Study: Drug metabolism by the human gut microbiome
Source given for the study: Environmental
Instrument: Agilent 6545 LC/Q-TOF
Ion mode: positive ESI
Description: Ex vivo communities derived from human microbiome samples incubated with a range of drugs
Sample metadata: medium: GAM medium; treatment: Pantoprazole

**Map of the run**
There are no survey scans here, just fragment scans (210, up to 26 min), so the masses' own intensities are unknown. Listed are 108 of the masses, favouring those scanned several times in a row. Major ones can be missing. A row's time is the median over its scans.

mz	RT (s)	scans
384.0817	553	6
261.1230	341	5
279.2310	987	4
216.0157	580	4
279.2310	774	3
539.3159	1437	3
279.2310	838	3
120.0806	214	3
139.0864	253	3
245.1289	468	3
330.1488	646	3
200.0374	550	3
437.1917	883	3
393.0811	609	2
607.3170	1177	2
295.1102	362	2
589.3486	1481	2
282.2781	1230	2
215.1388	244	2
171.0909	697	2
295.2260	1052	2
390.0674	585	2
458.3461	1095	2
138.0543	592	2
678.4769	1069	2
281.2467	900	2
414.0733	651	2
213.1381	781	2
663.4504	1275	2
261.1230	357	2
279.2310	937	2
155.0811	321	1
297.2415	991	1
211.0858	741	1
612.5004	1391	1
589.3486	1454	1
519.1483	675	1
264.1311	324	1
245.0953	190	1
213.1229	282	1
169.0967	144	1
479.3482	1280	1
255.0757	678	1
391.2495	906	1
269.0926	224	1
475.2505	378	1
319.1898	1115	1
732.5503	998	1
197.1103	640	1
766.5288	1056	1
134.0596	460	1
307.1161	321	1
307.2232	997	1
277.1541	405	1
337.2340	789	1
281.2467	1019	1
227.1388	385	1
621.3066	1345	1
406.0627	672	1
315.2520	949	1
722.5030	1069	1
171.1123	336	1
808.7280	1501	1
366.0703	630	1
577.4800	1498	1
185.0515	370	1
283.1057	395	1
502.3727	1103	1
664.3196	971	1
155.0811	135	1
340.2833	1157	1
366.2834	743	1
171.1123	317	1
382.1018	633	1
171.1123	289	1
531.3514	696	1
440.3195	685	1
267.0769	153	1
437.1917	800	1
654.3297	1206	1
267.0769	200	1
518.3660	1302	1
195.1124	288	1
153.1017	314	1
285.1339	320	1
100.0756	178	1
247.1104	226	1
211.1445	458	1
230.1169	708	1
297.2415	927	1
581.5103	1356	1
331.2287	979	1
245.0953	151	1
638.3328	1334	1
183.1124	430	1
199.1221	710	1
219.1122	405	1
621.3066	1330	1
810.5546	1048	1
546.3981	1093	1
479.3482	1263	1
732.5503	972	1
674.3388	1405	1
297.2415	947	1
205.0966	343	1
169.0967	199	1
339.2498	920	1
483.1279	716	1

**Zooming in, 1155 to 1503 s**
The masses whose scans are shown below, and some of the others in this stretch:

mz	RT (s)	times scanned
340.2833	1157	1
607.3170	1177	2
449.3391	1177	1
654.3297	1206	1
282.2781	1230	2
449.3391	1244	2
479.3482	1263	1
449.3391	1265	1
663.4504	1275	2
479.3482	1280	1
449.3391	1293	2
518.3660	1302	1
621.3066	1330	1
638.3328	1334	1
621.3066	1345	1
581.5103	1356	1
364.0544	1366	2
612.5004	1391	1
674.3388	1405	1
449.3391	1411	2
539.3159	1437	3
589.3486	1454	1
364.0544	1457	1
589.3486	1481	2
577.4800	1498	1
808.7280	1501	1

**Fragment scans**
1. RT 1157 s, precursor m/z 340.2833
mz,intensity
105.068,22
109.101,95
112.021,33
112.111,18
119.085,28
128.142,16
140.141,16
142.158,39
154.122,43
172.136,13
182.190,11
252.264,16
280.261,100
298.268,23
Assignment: Losses from the precursor: C2H4O2 to 280.261. Likely formula C20H37NO3 ([M+H]+, ion C20H38NO3+).

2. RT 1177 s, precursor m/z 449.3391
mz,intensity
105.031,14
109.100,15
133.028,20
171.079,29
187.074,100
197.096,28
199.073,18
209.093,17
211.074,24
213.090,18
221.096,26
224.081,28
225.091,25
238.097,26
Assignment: Likely formula C31H44O2 ([M+H]+, ion C31H45O2+).
Possible structures (probability):
  Phytonadione epoxide, (E,2S,3R)-, CC(=CCC12OC1(C)C(=O)c1ccccc1C2=O)CCCC(C)CCCC(C)CCCC(C)C as [M+H-H2O]+: 9%
  CC(C=CCC(C)CCCC(C)CCCC(C)C)=CC=C1C(=O)c2ccccc2C(=O)C1C as [M+H]+ (in silico): 6%
  C#CC(C)(CCCC(C)CCCC(C)CCCC(C)C)C1=C(C)C(=O)c2ccccc2C1=O as [M+H]+: 3%
  other: 82%

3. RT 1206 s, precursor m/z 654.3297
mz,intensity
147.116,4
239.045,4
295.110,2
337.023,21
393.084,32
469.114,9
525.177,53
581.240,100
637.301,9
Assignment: [M+NH4]+ of C33H50O8P2, probably CC(C)(C)c1ccc(OP2(=O)OCC3(CO2)COP(=O)(Oc2ccc(C(C)(C)C)cc2C(C)(C)C)OC3)c(C(C)(C)C)c1.
Possible structures for C33H50O8P2 [M+NH4]+ (probability):
  CC(C)(C)c1ccc(OP2(=O)OCC3(CO2)COP(=O)(Oc2ccc(C(C)(C)C)cc2C(C)(C)C)OC3)c(C(C)(C)C)c1: 72%
  other: 28%

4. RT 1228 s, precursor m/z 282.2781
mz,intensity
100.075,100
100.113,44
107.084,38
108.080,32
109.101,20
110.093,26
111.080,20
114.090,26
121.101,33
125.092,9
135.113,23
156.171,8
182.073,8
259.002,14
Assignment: Ion formula probably C18H36NO+. This scan alone may not settle the call.

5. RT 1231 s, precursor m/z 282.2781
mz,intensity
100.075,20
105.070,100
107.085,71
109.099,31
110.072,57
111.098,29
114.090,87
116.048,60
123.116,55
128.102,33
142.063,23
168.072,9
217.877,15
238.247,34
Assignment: Ion formula probably C18H36NO+.

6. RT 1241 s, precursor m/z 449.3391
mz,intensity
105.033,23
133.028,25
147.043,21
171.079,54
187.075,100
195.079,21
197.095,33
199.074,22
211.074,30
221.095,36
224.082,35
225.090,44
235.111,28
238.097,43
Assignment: Likely formula C31H44O2 ([M+H]+, ion C31H45O2+). Class: Prenol lipids.
Possible structures (probability):
  Phytonadione epoxide, (E,2S,3R)-, CC(=CCC12OC1(C)C(=O)c1ccccc1C2=O)CCCC(C)CCCC(C)CCCC(C)C as [M+H-H2O]+: 9%
  CC(C=CCC(C)CCCC(C)CCCC(C)C)=CC=C1C(=O)c2ccccc2C(=O)C1C as [M+H]+ (in silico): 6%
  C#CC(C)(CCCC(C)CCCC(C)CCCC(C)C)C1=C(C)C(=O)c2ccccc2C1=O as [M+H]+: 3%
  other: 82%

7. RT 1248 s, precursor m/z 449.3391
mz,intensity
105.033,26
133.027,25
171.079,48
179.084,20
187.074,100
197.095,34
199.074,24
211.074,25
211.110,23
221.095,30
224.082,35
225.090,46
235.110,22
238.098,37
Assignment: Likely formula C31H44O2 ([M+H]+, ion C31H45O2+).
Possible structures (probability):
  Phytonadione epoxide, (E,2S,3R)-, CC(=CCC12OC1(C)C(=O)c1ccccc1C2=O)CCCC(C)CCCC(C)CCCC(C)C as [M+H-H2O]+: 9%
  CC(C=CCC(C)CCCC(C)CCCC(C)C)=CC=C1C(=O)c2ccccc2C(=O)C1C as [M+H]+ (in silico): 6%
  C#CC(C)(CCCC(C)CCCC(C)CCCC(C)C)C1=C(C)C(=O)c2ccccc2C1=O as [M+H]+: 3%
  other: 82%

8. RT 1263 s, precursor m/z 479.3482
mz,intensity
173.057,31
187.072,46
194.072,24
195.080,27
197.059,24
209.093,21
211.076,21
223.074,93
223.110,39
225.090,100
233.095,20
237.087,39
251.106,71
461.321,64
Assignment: No annotation.

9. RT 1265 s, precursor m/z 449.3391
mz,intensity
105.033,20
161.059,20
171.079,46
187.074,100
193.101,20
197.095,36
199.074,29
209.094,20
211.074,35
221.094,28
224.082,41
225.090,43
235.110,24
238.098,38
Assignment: Likely formula C31H44O2 ([M+H]+, ion C31H45O2+). Class: Prenol lipids.
Possible structures (probability):
  CC(=CCC1=C(C)C(=O)c2ccccc2C1=O)CCC=C(C)CCCC(C)CCCC(C)C as [M+H]+: 27%
  Phytonadione epoxide, (E,2S,3R)-, CC(=CCC12OC1(C)C(=O)c1ccccc1C2=O)CCCC(C)CCCC(C)CCCC(C)C as [M+H-H2O]+: 9%
  other: 64%

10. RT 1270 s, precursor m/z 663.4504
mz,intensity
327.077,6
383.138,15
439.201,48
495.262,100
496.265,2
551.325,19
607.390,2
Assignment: [M+H]+ of C42H63O4P; probably Tris(2,4-di-tert-butylphenyl)phosphate, CC(C)(C)c1ccc(OP(=O)(Oc2ccc(C(C)(C)C)cc2C(C)(C)C)Oc2ccc(C(C)(C)C)cc2C(C)(C)C)c(C(C)(C)C)c1 or a near isomer.
Possible structures for C42H63O4P [M+H]+ (probability):
  Tris(2,4-di-tert-butylphenyl)phosphate, CC(C)(C)c1ccc(OP(=O)(Oc2ccc(C(C)(C)C)cc2C(C)(C)C)Oc2ccc(C(C)(C)C)cc2C(C)(C)C)c(C(C)(C)C)c1: 43%
  tris(3,5-ditert-butylphenyl) phosphate, CC(C)(C)c1cc(OP(=O)(Oc2cc(C(C)(C)C)cc(C(C)(C)C)c2)Oc2cc(C(C)(C)C)cc(C(C)(C)C)c2)cc(C(C)(C)C)c1: 3%
  other: 54%

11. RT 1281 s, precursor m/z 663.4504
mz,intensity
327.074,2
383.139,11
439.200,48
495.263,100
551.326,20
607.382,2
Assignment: C42H63O4P, seen as [M+H]+. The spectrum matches Tris(2,4-di-tert-butylphenyl)phosphate, CC(C)(C)c1ccc(OP(=O)(Oc2ccc(C(C)(C)C)cc2C(C)(C)C)Oc2ccc(C(C)(C)C)cc2C(C)(C)C)c(C(C)(C)C)c1 (MSI level 2). Isomers are not excluded.

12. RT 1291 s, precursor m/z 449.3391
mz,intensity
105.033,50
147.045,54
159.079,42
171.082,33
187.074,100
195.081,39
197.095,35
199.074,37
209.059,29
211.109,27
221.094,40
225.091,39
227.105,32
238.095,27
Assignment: Ion formula probably C31H45O2+. This scan alone may not settle the call.
Possible structures (probability):
  Phytonadione epoxide, (E,2S,3R)-, CC(=CCC12OC1(C)C(=O)c1ccccc1C2=O)CCCC(C)CCCC(C)CCCC(C)C as [M+H-H2O]+: 7%
  CC(C=CCC(C)CCCC(C)CCCC(C)C)=CC=C1C(=O)c2ccccc2C(=O)C1C as [M+H]+ (in silico): 5%
  C#CC(C)(CCCC(C)CCCC(C)CCCC(C)C)C1=C(C)C(=O)c2ccccc2C1=O as [M+H]+: 3%
  other: 85%

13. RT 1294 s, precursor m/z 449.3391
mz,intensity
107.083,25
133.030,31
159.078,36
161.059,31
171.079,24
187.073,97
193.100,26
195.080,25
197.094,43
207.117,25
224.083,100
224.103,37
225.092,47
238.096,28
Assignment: Likely formula C31H44O2 ([M+H]+, ion C31H45O2+).
Possible structures (probability):
  CC(=CCC1=C(C)C(=O)c2ccccc2C1=O)CCC=C(C)CCCC(C)CCCC(C)C as [M+H]+: 27%
  Phytonadione epoxide, (E,2S,3R)-, CC(=CCC12OC1(C)C(=O)c1ccccc1C2=O)CCCC(C)CCCC(C)CCCC(C)C as [M+H-H2O]+: 9%
  other: 64%

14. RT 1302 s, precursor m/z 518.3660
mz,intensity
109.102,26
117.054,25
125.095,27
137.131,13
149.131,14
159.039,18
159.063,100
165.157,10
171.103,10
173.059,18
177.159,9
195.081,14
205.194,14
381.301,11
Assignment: Likely formula C27H48O8 ([M+NH4]+, ion C27H52NO8+). This scan alone may not settle the call.
Possible structures for C27H48O8 [M+NH4]+ (probability):
  2,3-diacetyloxypropyl 12-acetyloxyoctadecanoate, CCCCCCC(CCCCCCCCCCC(=O)OCC(COC(C)=O)OC(C)=O)OC(C)=O: 19%
  CCCCCCCC(CCCCCCCCCC(=O)OCC(COC(C)=O)OC(C)=O)OC(C)=O: 6%
  2,3-diacetyloxypropyl 10-acetyloxyoctadecanoate, CCCCCCCCC(CCCCCCCCC(=O)OCC(COC(C)=O)OC(C)=O)OC(C)=O: 6%
  2,3-diacetyloxypropyl 9-acetyloxyoctadecanoate, CCCCCCCCCC(CCCCCCCC(=O)OCC(COC(C)=O)OC(C)=O)OC(C)=O: 6%
  1,3-diacetyloxypropan-2-yl 12-acetyloxyoctadecanoate, CCCCCCC(CCCCCCCCCCC(=O)OC(COC(C)=O)COC(C)=O)OC(C)=O: 4%
  other: 59%

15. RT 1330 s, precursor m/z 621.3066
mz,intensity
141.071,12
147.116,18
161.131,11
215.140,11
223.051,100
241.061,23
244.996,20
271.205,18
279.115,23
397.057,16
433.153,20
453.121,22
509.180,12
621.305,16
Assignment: Likely formula C33H50O7P2 ([M+H]+, ion C33H51O7P2+). Class: Benzene and substituted derivatives.

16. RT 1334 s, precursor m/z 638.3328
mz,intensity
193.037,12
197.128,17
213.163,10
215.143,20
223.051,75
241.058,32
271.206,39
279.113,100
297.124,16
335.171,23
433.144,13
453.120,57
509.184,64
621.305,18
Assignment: Appears at about the same time as scan 15, and the two masses fit one molecule, C33H50O7P2, as [M+H]+ there and [M+NH4]+ here. Losses from the precursor: NH3 to 621.305. Tentatively CC(C)(C)c1ccc(OP2OCC3(CO2)COP(=O)(Oc2ccc(C(C)(C)C)cc2C(C)(C)C)OC3)c(C(C)(C)C)c1 (C33H50O7P2, [M+NH4]+).
Possible structures for C33H50O7P2 [M+NH4]+ (probability):
  CC(C)(C)c1ccc(OP2OCC3(CO2)COP(=O)(Oc2ccc(C(C)(C)C)cc2C(C)(C)C)OC3)c(C(C)(C)C)c1: 52%
  other: 48%

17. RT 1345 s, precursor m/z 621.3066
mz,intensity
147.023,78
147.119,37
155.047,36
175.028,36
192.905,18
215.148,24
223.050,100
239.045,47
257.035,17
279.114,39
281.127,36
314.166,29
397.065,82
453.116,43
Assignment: Ion formula probably C33H51O7P2+. This scan alone may not settle the call.
Possible structures for C33H50O7P2 [M+H]+ (probability):
  CC(C)(C)c1ccc(OP2OCC3(CO2)COP(=O)(Oc2ccc(C(C)(C)C)cc2C(C)(C)C)OC3)c(C(C)(C)C)c1: 16%
  other: 84%

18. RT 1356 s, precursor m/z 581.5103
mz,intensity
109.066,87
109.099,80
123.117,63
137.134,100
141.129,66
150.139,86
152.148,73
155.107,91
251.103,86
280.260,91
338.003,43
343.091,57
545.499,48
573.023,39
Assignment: Low-mass fragments fit 155.107 C9H15O2+, 123.117 C9H15+.

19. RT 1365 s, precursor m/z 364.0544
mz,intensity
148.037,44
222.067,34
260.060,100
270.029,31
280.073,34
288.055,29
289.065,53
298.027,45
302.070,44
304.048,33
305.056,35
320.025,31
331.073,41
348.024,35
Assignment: Likely formula C16H11F2N3O3S ([M+H]+, ion C16H12F2N3O3S+).

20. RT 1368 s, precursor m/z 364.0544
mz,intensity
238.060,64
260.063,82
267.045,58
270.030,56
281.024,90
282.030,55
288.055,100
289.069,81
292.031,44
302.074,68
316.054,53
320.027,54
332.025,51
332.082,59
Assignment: Losses from the precursor: CH4O to 332.025. Ion formula probably C16H12F2N3O3S+. This scan alone may not settle the call.

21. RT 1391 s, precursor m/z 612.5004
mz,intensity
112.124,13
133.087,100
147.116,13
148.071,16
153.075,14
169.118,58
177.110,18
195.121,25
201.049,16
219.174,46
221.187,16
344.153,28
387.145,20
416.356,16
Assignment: Ion formula probably C32H70NO9+. This scan alone may not settle the call.
Possible structures for C32H66O9 [M+NH4]+ (probability):
  CCCCCCCCCCCCCCCCOCCOCCOCCOCCOCCOCCOCCOCCO: 24%
  other: 76%

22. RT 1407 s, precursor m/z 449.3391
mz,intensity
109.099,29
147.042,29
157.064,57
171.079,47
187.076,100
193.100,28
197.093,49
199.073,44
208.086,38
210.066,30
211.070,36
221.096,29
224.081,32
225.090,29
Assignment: Likely formula C31H44O2 ([M+H]+, ion C31H45O2+).
Possible structures (probability):
  CC(=CCC1=C(C)C(=O)c2ccccc2C1=O)CCC=C(C)CCCC(C)CCCC(C)C as [M+H]+: 27%
  Phytonadione epoxide, (E,2S,3R)-, CC(=CCC12OC1(C)C(=O)c1ccccc1C2=O)CCCC(C)CCCC(C)CCCC(C)C as [M+H-H2O]+: 9%
  other: 64%

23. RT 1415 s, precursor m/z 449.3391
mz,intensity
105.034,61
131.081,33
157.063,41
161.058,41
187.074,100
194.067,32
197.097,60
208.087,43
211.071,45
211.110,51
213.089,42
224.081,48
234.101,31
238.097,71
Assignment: Ion formula probably C31H45O2+. This scan alone may not settle the call.
Possible structures (probability):
  CC(=CCC1=C(C)C(=O)c2ccccc2C1=O)CCC=C(C)CCCC(C)CCCC(C)C as [M+H]+: 22%
  Phytonadione epoxide, (E,2S,3R)-, CC(=CCC12OC1(C)C(=O)c1ccccc1C2=O)CCCC(C)CCCC(C)CCCC(C)C as [M+H-H2O]+: 7%
  other: 71%

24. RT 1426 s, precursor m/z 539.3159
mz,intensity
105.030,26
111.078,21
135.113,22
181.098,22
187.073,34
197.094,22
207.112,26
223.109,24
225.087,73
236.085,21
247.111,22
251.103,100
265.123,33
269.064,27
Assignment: Unassigned.

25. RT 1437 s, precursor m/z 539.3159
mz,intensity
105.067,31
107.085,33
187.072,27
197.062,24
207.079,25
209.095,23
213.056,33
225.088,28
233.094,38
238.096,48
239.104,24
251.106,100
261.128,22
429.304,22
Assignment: Ranked ion formulas (unconfirmed): C28H47N2O6S+, score 0.18.

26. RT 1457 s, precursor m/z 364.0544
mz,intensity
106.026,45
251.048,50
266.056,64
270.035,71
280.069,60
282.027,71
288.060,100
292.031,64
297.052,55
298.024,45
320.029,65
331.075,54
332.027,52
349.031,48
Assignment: Losses from the precursor: CH4O to 332.027.

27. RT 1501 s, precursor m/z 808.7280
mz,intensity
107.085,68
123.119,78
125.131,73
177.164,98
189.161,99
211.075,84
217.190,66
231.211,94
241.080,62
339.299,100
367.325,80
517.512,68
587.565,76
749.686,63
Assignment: Low-mass fragments fit 125.131 C9H17+, 107.085 C8H11+.

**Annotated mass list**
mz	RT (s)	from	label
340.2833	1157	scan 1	probably C20H37NO3 [M+H]+
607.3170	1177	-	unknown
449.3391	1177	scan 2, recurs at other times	probably C31H44O2 [M+H]+ (perhaps background, or a peak's tail)
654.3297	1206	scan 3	likely CC(C)(C)c1ccc(OP2(=O)OCC3(CO2)COP(=O)(Oc2ccc(C(C)(C)C)cc2C(C)(C)C)OC3)c(C(C)(C)C)c1, C33H50O8P2 [M+NH4]+, usually a lab contaminant
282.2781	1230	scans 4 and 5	tentatively C18H36NO+
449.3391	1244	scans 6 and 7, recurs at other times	probably C31H44O2 [M+H]+ (perhaps background, or a peak's tail)
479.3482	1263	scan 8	unknown
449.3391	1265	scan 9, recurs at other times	probably C31H44O2 [M+H]+ (perhaps background, or a peak's tail)
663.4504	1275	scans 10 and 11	likely Tris(2,4-di-tert-butylphenyl)phosphate or an isomer, C42H63O4P [M+H]+, usually a lab contaminant
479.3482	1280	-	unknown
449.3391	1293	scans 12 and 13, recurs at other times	probably C31H44O2 [M+H]+ (perhaps background, or a peak's tail)
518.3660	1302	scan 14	probably C27H48O8 [M+NH4]+
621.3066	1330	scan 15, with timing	probably [M+H]+ of the molecule that gives 638.3328 (C33H50O7P2), usually a lab contaminant
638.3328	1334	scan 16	tentatively CC(C)(C)c1ccc(OP2OCC3(CO2)COP(=O)(Oc2ccc(C(C)(C)C)cc2C(C)(C)C)OC3)c(C(C)(C)C)c1, C33H50O7P2 [M+NH4]+, usually a lab contaminant
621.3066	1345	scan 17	tentatively C33H51O7P2+
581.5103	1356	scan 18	unknown
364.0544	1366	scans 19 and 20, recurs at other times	probably C16H11F2N3O3S [M+H]+ (perhaps background, or a peak's tail)
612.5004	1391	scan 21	tentatively C32H70NO9+
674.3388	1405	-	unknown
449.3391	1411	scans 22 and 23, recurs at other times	probably C31H44O2 [M+H]+ (perhaps background, or a peak's tail)
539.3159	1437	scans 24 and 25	unknown
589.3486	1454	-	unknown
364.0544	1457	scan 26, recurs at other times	unknown (perhaps background, or a peak's tail)
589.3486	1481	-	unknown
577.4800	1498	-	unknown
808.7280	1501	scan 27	unknown

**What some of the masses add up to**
- At 1334 s, 2 masses probably come from one molecule, tentatively CC(C)(C)c1ccc(OP2OCC3(CO2)COP(=O)(Oc2ccc(C(C)(C)C)cc2C(C)(C)C)OC3)c(C(C)(C)C)c1 (C33H50O7P2), usually a lab contaminant: 638.3328 [M+NH4]+ and 621.3066 [M+H]+.